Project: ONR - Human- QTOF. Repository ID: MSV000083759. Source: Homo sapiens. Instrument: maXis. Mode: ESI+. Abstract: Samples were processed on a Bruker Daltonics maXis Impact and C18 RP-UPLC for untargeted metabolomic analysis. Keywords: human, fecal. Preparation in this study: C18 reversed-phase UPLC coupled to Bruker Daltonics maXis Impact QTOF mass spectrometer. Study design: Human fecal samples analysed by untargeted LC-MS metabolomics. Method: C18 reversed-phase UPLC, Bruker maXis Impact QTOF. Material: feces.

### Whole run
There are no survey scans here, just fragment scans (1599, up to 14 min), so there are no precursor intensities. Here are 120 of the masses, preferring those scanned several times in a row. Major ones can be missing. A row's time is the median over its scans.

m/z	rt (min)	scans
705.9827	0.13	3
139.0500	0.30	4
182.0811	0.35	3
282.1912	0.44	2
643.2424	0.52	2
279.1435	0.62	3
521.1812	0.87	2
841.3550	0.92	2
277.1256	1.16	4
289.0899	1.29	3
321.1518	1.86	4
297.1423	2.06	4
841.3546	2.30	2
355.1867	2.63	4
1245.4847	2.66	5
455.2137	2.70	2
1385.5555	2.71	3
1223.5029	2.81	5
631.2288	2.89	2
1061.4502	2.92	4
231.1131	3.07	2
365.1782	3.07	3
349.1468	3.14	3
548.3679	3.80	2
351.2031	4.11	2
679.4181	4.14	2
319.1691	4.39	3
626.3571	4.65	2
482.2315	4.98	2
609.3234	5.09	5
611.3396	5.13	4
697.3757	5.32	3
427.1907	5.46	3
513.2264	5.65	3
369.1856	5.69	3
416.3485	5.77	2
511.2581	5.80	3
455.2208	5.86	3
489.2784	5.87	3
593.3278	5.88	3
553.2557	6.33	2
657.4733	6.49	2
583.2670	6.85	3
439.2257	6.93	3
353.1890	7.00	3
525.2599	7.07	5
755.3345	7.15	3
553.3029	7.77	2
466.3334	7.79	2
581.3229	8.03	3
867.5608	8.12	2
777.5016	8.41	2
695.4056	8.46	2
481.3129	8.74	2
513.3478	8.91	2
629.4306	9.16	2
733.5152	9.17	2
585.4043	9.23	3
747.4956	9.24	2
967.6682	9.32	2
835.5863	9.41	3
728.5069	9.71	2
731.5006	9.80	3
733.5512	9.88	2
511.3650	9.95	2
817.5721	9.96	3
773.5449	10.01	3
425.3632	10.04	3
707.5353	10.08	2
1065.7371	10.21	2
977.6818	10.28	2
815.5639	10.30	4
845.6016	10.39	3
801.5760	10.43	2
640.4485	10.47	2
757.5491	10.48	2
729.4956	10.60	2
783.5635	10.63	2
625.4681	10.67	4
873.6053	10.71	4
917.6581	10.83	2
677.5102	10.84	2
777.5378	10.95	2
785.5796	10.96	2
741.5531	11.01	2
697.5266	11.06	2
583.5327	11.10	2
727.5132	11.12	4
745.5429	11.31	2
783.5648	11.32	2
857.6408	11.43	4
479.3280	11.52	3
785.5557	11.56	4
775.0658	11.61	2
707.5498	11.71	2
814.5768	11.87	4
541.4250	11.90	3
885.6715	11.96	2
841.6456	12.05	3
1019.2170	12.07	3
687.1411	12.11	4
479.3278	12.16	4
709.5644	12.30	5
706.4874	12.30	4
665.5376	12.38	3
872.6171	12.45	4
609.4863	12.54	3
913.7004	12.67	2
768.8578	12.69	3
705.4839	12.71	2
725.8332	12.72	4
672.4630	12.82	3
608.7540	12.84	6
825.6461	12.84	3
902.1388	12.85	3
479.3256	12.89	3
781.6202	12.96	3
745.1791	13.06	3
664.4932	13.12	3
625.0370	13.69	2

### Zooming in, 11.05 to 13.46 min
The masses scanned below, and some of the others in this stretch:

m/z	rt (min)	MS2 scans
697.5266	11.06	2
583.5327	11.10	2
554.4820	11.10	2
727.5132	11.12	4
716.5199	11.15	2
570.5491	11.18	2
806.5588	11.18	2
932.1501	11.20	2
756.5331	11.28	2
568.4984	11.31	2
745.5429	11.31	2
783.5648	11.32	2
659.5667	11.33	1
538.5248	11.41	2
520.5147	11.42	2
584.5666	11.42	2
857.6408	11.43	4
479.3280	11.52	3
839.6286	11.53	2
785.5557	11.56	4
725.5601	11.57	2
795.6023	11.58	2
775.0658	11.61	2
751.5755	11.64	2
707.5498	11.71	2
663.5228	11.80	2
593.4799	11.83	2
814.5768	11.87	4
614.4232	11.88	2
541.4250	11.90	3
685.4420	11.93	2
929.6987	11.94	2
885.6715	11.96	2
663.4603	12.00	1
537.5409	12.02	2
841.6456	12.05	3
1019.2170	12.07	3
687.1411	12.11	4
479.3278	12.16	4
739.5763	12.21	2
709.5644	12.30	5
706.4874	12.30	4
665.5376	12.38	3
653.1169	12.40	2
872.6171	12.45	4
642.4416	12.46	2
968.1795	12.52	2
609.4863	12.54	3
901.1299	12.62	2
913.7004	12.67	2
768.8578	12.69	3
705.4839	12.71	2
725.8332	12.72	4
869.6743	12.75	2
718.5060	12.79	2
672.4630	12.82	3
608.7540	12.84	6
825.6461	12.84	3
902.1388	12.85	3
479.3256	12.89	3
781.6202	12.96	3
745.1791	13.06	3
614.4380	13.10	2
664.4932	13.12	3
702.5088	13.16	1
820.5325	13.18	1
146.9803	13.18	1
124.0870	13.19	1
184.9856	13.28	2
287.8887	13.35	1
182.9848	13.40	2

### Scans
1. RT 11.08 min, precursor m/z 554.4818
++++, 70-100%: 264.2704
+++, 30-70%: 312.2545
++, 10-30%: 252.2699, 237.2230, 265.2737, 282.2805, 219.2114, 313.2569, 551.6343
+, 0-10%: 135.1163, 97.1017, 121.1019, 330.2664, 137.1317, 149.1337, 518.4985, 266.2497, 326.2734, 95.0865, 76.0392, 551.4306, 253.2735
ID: [M+H]+ of C33H63NO5; a weak lead is CC(C)CCCCCCCCCCCC(=O)OC(CCCCCCCCCCC(C)C)CC(=O)NCC(=O)O or something close to it. Likely class: Carboxylic acids and derivatives. A better scan would help confirm this.
Peak assignments: 76.0392: C2H6NO2+ | 95.0865: C7H11+ | 97.1017: C7H13+ | 121.1019: C9H13+ | 135.1163: C10H15+ | 137.1317: C10H17+ | 149.1337: C11H17+ | 219.2114: C16H27+ | 237.2230: C16H29O+ | 252.2699: C17H34N+ | 264.2704: C18H34N+ | 266.2497: C17H32NO+ | 282.2805: C18H36NO+ | 312.2545: C18H34NO3+ | 330.2664: C18H36NO4+
Structure candidates for C33H63NO5 [M+H]+, most likely first: Topostin B-553, CCCCCCCCCCCCCC(CC(=O)NCC(=O)O)OC(=O)CCCCCCCCCCCC(C)C, p=8% | CC(C)CCCCCCCCCCCC(=O)OC(CCCCCCCCCCC(C)C)CC(=O)NCC(=O)O, p=8% | NAGly 15:0/16:0, CCCCCCCCCCCCCCC(=O)OC(CCCCCCCC)CCCCCCC(=O)NCC(=O)O, p=4% | none of these, p=80%

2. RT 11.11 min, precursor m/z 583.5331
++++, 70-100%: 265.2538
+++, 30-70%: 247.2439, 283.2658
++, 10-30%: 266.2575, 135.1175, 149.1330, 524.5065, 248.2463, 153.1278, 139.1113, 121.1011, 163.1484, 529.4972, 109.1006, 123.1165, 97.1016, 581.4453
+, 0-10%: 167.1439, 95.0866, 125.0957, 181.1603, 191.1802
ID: Likely formula C36H70O5 ([M+H]+, ion C36H71O5+). Likely class: Fatty Acyls.
Peak assignments: 95.0866: C7H11+ | 97.1016: C7H13+ | 109.1006: C8H13+ | 121.1011: C9H13+ | 123.1165: C9H15+ | 125.0957: C8H13O+ | 135.1175: C10H15+ | 139.1113: C9H15O+ | 149.1330: C11H17+ | 153.1278: C10H17O+ | 163.1484: C12H19+ | 167.1439: C11H19O+ | 181.1603: C12H21O+ | 191.1802: C14H23+ | 247.2439: C18H31+ | 265.2538: C18H33O+ | 283.2658: C18H35O2+ | 529.4972: C36H65O2+
Structure candidates for C36H70O5 [M+H]+, most likely first: 12-(12-hydroxyoctadecanoyloxy)octadecanoic acid, CCCCCCC(O)CCCCCCCCCCC(=O)OC(CCCCCC)CCCCCCCCCCC(=O)O, p=13% | 12-(7-hydroxyoctadecanoyloxy)octadecanoic acid, CCCCCCCCCCCC(O)CCCCCC(=O)OC(CCCCCC)CCCCCCCCCCC(=O)O, p=6% | none of these, p=81%

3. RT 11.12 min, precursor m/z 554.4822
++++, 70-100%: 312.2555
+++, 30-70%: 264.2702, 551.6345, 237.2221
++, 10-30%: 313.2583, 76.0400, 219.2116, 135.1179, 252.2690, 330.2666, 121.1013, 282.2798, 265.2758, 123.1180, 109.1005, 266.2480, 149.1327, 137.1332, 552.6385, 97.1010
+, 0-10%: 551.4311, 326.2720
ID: [M+H]+ of C33H63NO5; a weak lead is CC(C)CCCCCCCCCCCC(=O)OC(CCCCCCCCCCC(C)C)CC(=O)NCC(=O)O or something close to it. A better scan would help confirm this.
Peak assignments: 76.0400: C2H6NO2+ | 97.1010: C7H13+ | 109.1005: C8H13+ | 121.1013: C9H13+ | 123.1180: C9H15+ | 135.1179: C10H15+ | 137.1332: C10H17+ | 149.1327: C11H17+ | 219.2116: C16H27+ | 237.2221: C16H29O+ | 252.2690: C17H34N+ | 264.2702: C18H34N+ | 266.2480: C17H32NO+ | 282.2798: C18H36NO+ | 312.2555: C18H34NO3+ | 326.2720: C19H36NO3+ | 330.2666: C18H36NO4+
Structure candidates for C33H63NO5 [M+H]+, most likely first: Topostin B-553, CCCCCCCCCCCCCC(CC(=O)NCC(=O)O)OC(=O)CCCCCCCCCCCC(C)C, p=8% | CC(C)CCCCCCCCCCCC(=O)OC(CCCCCCCCCCC(C)C)CC(=O)NCC(=O)O, p=8% | NAGly 15:0/16:0, CCCCCCCCCCCCCCC(=O)OC(CCCCCCCC)CCCCCCC(=O)NCC(=O)O, p=4% | none of these, p=80%

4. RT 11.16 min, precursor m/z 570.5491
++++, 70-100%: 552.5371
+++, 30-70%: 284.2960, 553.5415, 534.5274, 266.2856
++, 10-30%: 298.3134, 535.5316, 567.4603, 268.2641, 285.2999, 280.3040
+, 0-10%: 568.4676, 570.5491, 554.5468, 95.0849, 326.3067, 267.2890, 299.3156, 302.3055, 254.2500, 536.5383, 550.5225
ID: A weak lead: Cer 35:0;O3, C35H71NO4, [M+H]+.
Peak assignments: 95.0849: C7H11+ | 254.2500: C16H32NO+ | 266.2856: C18H36N+ | 268.2641: C17H34NO+ | 284.2960: C18H38NO+ | 298.3134: C19H40NO+ | 302.3055: C18H40NO2+ | 326.3067: C20H40NO2+ | 534.5274: C35H68NO2+ | 552.5371: C35H70NO3+ | 570.5491: precursor

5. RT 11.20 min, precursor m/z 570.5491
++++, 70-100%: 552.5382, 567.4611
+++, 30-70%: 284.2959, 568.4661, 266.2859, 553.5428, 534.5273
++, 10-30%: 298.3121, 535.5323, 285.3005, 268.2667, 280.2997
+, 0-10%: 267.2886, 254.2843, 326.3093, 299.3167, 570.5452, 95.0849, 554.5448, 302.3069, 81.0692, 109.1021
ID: Likely formula C35H71NO4 ([M+H]+, ion C35H72NO4+). Likely class: Sphingolipids.
Peak assignments: 81.0692: C6H9+ | 95.0849: C7H11+ | 109.1021: C8H13+ | 254.2843: C17H36N+ | 266.2859: C18H36N+ | 280.2997: C19H38N+ | 284.2959: C18H38NO+ | 298.3121: C19H40NO+ | 302.3069: C18H40NO2+ | 534.5273: C35H68NO2+ | 552.5382: C35H70NO3+ | 570.5452: precursor

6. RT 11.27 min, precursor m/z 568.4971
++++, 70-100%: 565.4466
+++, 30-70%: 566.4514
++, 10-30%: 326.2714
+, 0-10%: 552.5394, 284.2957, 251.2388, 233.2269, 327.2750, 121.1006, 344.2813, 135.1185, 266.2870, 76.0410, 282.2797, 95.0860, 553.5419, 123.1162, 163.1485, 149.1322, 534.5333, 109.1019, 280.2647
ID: Composition C34H66NO5+; not identified further. Some main peaks are unassigned, so the spectrum may be mixed.

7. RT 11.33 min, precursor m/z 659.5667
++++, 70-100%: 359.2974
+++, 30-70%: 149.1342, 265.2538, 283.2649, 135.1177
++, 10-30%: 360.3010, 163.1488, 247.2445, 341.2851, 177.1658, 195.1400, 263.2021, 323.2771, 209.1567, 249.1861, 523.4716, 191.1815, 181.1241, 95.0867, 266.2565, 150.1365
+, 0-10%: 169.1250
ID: Best ion formula, uncertain: C42H75O5+. A better scan would help confirm this.
Peak assignments: 95.0867: C7H11+ | 135.1177: C10H15+ | 149.1342: C11H17+ | 163.1488: C12H19+ | 181.1241: C11H17O2+ | 191.1815: C14H23+ | 195.1400: C12H19O2+ | 247.2445: C18H31+ | 249.1861: C16H25O2+ | 263.2021: C17H27O2+ | 265.2538: C18H33O+ | 283.2649: C18H35O2+ | 341.2851: C24H37O+ | 359.2974: C24H39O2+ | 523.4716: C33H63O4+

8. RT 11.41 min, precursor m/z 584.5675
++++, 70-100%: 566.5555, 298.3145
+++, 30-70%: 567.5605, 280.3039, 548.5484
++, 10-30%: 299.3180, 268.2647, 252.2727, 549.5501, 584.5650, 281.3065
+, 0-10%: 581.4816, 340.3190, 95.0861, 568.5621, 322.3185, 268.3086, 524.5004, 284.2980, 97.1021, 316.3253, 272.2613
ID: Likely formula C36H73NO4 ([M+H]+, ion C36H74NO4+).
Peak assignments: 95.0861: C7H11+ | 97.1021: C7H13+ | 268.2647: C17H34NO+ | 272.2613: C16H34NO2+ | 340.3190: C21H42NO2+ | 524.5004: C33H66NO3+ | 566.5555: C36H72NO3+ | 584.5650: precursor

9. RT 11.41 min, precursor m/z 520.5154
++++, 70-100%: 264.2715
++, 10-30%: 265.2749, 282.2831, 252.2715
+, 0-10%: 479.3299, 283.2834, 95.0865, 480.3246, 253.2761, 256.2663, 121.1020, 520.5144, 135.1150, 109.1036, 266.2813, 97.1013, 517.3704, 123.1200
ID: Probably Cer 34:1;O2, C34H67NO3, as [M+H-H2O]+.
Peak assignments: 264.2715: C18H34N+ | 520.5144: precursor

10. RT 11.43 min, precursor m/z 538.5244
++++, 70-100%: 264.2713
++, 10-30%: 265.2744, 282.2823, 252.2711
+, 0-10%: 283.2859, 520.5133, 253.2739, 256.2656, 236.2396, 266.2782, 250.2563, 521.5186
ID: Elutes with scan 9, and the two masses fit one molecule, C34H67NO3, as [M+H-H2O]+ there and [M+H]+ here. Probably Cer 34:1;O2, C34H67NO3, as [M+H]+. A better scan would help confirm this.
Peak assignments: 252.2711: C17H34N+ | 264.2713: C18H34N+

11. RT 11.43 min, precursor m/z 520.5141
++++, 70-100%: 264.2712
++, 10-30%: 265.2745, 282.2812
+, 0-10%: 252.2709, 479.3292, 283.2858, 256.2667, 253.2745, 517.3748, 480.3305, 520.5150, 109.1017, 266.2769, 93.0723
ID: Probably Cer 34:1;O2, C34H67NO3, as [M+H-H2O]+.
Peak assignments: 252.2709: C17H34N+ | 264.2712: C18H34N+ | 282.2812: C18H36NO+

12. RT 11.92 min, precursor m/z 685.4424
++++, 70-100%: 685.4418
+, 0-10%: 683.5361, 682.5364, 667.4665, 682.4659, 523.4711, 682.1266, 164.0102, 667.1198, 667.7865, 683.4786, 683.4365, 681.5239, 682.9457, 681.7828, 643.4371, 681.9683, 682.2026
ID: Best ion formula, uncertain: C42H63NaO4P+. Another ion of the same compound would help confirm this.

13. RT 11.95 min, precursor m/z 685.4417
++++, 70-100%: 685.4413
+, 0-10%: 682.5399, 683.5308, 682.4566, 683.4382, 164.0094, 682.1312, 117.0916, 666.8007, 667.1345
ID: Best ion formula, uncertain: C42H63NaO4P+. Another ion of the same compound would help confirm this.

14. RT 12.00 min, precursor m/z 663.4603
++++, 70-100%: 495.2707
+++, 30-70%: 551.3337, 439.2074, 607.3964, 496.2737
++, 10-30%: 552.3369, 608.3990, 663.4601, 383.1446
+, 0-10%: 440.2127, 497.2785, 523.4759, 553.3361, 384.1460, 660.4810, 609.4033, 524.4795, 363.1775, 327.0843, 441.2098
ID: [M+H]+ of C42H63O4P, probably Tris(2,4-di-tert-butylphenyl)phosphate, CC(C)(C)c1ccc(OP(=O)(Oc2ccc(C(C)(C)C)cc2C(C)(C)C)Oc2ccc(C(C)(C)C)cc2C(C)(C)C)c(C(C)(C)C)c1. Likely class: Organic phosphoric acids and derivatives.
Peak assignments: 383.1446: C22H24O4P+ | 439.2074: C26H32O4P+ | 495.2707: C30H40O4P+ | 551.3337: C34H48O4P+ | 607.3964: C38H56O4P+ | 663.4601: precursor
Structure candidates for C42H63O4P [M+H]+, most likely first: Tris(2,4-di-tert-butylphenyl)phosphate, CC(C)(C)c1ccc(OP(=O)(Oc2ccc(C(C)(C)C)cc2C(C)(C)C)Oc2ccc(C(C)(C)C)cc2C(C)(C)C)c(C(C)(C)C)c1, p=84% | none of these, p=16%

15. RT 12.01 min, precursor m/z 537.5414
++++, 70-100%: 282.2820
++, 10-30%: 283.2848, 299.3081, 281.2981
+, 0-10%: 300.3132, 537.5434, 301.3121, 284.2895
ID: [M+H]+ of C34H68N2O2; a weak lead is N-[2-(hexadecanoylamino)ethyl]hexadecanamide, CCCCCCCCCCCCCCCC(=O)NCCNC(=O)CCCCCCCCCCCCCCC or something close to it. Likely class: Fatty Acyls.
Peak assignments: 281.2981: C18H37N2+ | 282.2820: C18H36NO+ | 299.3081: C18H39N2O+

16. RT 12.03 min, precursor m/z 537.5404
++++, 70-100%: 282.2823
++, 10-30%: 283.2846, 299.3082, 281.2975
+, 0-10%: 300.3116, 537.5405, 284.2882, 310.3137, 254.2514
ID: Composition C34H69N2O2+; not identified further. Some main peaks are unassigned, so the spectrum may be mixed.

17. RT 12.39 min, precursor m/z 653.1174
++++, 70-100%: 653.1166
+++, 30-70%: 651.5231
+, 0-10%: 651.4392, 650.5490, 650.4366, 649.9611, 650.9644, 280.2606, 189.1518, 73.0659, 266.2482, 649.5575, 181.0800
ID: Reads as inorganic or metal-containing ion.

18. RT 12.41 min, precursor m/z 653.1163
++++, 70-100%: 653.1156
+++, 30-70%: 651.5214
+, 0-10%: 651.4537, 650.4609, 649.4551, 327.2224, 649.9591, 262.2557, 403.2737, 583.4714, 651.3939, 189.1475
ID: Reads as inorganic or metal-containing ion.

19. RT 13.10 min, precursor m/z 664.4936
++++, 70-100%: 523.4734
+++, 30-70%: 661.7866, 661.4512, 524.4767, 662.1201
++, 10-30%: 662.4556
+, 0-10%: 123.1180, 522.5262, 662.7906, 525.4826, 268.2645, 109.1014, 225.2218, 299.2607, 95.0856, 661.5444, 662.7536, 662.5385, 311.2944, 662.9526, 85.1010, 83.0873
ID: Composition C35H71NO8P+; not identified further. Some main peaks are unassigned, so the spectrum may be mixed.

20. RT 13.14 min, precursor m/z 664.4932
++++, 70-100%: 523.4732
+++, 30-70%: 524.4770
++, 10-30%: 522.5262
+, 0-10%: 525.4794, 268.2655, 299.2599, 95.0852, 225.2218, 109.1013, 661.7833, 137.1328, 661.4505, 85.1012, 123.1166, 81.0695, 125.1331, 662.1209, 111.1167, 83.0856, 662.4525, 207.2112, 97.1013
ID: [M+H]+ of PE 30:0, C35H70NO8P.
Peak assignments: 95.0852: C7H11+ | 109.1013: C8H13+ | 225.2218: C15H29O+ | 268.2655: C17H34NO+ | 299.2599: C18H35O3+ | 522.5262: C34H68NO2+ | 523.4732: C33H63O4+

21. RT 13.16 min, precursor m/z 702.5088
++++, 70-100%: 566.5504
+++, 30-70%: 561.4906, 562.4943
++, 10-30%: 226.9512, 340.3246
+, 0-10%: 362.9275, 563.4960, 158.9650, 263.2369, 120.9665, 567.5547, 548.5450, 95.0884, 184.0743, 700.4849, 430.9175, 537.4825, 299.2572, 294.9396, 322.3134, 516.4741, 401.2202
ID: Best ion formula, uncertain: C38H73NO8P+.
Peak assignments: 120.9665: C2H2O4P+ | 263.2369: C18H31O+ | 561.4906: C36H65O4+ | 562.4943: C32H69NO4P+ | 566.5504: C36H72NO3+

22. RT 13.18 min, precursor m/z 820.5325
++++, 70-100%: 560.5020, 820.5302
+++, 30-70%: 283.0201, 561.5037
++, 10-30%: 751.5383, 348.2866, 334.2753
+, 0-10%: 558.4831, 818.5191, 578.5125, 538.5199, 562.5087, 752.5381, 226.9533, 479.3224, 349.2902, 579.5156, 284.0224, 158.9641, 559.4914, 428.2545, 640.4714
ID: Likely formula C40H80NO12P ([M+Na]+, ion C40H80NNaO12P+). Likely class: Sphingolipids.
Peak assignments: 538.5199: C34H68NO3+ | 820.5302: precursor

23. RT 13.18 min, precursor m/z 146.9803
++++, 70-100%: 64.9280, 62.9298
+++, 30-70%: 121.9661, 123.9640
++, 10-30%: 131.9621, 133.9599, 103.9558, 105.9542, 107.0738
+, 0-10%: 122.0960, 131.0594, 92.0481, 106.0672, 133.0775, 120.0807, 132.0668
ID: Reads as inorganic or metal-containing ion.

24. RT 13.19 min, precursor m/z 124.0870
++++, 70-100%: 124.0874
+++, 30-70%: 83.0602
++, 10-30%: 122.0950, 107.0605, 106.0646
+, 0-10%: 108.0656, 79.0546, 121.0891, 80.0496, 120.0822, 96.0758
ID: Composition C6H10N3+; not identified further.

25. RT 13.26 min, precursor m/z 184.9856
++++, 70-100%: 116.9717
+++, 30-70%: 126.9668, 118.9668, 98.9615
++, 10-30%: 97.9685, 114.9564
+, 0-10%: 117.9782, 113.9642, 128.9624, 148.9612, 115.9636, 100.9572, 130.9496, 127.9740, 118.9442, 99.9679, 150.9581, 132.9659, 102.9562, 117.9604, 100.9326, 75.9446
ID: Reads as inorganic or metal-containing ion.

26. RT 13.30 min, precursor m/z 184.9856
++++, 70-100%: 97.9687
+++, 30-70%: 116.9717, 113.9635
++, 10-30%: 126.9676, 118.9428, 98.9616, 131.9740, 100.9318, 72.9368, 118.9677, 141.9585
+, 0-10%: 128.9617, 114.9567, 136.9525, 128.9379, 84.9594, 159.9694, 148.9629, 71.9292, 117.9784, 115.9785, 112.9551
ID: Reads as inorganic or metal-containing ion.

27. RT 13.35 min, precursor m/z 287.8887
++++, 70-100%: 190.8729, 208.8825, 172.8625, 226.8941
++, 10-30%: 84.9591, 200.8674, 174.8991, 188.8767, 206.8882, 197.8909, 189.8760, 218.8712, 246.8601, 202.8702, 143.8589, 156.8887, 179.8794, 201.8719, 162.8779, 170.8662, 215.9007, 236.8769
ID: Reads as inorganic or metal-containing ion.

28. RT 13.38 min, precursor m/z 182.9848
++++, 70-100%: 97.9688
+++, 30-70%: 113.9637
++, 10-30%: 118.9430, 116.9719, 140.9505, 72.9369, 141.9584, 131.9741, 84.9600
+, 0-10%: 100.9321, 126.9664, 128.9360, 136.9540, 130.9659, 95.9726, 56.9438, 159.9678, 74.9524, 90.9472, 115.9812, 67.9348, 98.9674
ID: Reads as inorganic or metal-containing ion.

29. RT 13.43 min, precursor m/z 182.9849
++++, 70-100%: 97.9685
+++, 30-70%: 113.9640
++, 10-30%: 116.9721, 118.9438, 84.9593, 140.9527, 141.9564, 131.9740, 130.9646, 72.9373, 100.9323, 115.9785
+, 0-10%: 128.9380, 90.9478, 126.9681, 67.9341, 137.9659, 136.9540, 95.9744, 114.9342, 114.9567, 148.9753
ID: Reads as inorganic or metal-containing ion.

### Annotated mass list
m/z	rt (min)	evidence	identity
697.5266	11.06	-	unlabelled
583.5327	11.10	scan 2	probably C36H70O5 [M+H]+
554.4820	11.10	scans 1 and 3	tentatively CC(C)CCCCCCCCCCCC(=O)OC(CCCCCCCCCCC(C)C)CC(=O)NCC(=O)O or an isomer, C33H63NO5 [M+H]+
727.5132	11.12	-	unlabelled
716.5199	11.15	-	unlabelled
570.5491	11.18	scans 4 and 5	tentatively Cer 35:0;O3, C35H71NO4 [M+H]+
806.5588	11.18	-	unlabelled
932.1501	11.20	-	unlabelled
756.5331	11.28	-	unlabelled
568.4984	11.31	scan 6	probably C34H66NO5+ (the spectrum may be mixed)
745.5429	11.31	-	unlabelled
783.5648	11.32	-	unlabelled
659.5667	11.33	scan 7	tentatively C42H75O5+
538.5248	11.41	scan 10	likely Cer 34:1;O2, C34H67NO3 [M+H]+
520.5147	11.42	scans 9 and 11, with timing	probably [M+H-H2O]+ of the molecule that gives 538.5248 (likely Cer 34:1;O2)
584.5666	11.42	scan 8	probably C36H73NO4 [M+H]+
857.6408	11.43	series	probably a PEG-type polymer or detergent, one of a series 44.026 Da apart in neutral mass
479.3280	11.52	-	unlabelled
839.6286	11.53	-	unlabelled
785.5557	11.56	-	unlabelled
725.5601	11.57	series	probably a PEG-type polymer or detergent, one of a series 44.026 Da apart in neutral mass
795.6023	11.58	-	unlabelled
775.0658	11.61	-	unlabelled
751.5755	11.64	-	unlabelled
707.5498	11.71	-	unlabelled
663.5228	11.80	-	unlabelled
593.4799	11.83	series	probably a PEG-type polymer or detergent, one of a series 44.026 Da apart in neutral mass
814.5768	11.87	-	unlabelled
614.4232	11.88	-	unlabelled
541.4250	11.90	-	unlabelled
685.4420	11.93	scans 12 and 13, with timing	probably [M+Na]+ of the molecule that gives 663.4603 (likely Tris(2,4-di-tert-butylphenyl)phosphate), usually a lab contaminant
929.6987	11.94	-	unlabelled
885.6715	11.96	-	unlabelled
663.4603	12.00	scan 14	likely Tris(2,4-di-tert-butylphenyl)phosphate, C42H63O4P [M+H]+, usually a lab contaminant
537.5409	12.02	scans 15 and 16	tentatively N-[2-(hexadecanoylamino)ethyl]hexadecanamide or an isomer, C34H68N2O2 [M+H]+, usually a lab contaminant
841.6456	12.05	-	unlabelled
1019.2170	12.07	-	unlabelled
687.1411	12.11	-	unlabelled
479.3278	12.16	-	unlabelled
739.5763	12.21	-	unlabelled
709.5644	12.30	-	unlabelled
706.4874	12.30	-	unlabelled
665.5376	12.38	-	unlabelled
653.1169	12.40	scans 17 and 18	probably an inorganic or metal-containing ion
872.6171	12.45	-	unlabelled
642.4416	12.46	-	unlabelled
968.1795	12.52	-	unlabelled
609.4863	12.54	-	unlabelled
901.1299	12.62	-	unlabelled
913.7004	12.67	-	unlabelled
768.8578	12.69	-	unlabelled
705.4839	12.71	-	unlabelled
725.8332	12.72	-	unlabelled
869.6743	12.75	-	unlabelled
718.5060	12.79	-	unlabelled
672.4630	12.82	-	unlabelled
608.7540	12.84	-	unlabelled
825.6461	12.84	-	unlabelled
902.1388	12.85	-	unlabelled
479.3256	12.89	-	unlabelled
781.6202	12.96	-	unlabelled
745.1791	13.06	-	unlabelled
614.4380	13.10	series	probably a PEG-type polymer or detergent, one of a series 44.026 Da apart in neutral mass
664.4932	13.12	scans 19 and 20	PE 30:0, C35H70NO8P [M+H]+
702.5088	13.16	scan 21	tentatively C38H73NO8P+
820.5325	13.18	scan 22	probably C40H80NO12P [M+Na]+
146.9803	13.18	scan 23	probably an inorganic or metal-containing ion
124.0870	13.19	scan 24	probably C6H10N3+
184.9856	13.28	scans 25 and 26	probably an inorganic or metal-containing ion
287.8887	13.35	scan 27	probably an inorganic or metal-containing ion
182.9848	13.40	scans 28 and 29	probably an inorganic or metal-containing ion

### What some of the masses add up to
- At 11.41 min, 2 masses probably come from one molecule, likely Cer 34:1;O2 (C34H67NO3): 538.5248 [M+H]+ and 520.5147 [M+H-H2O]+.
- At 12.00 min, 2 masses probably come from one molecule, likely Tris(2,4-di-tert-butylphenyl)phosphate (C42H63O4P), usually a lab contaminant: 663.4603 [M+H]+ and 685.4420 [M+Na]+.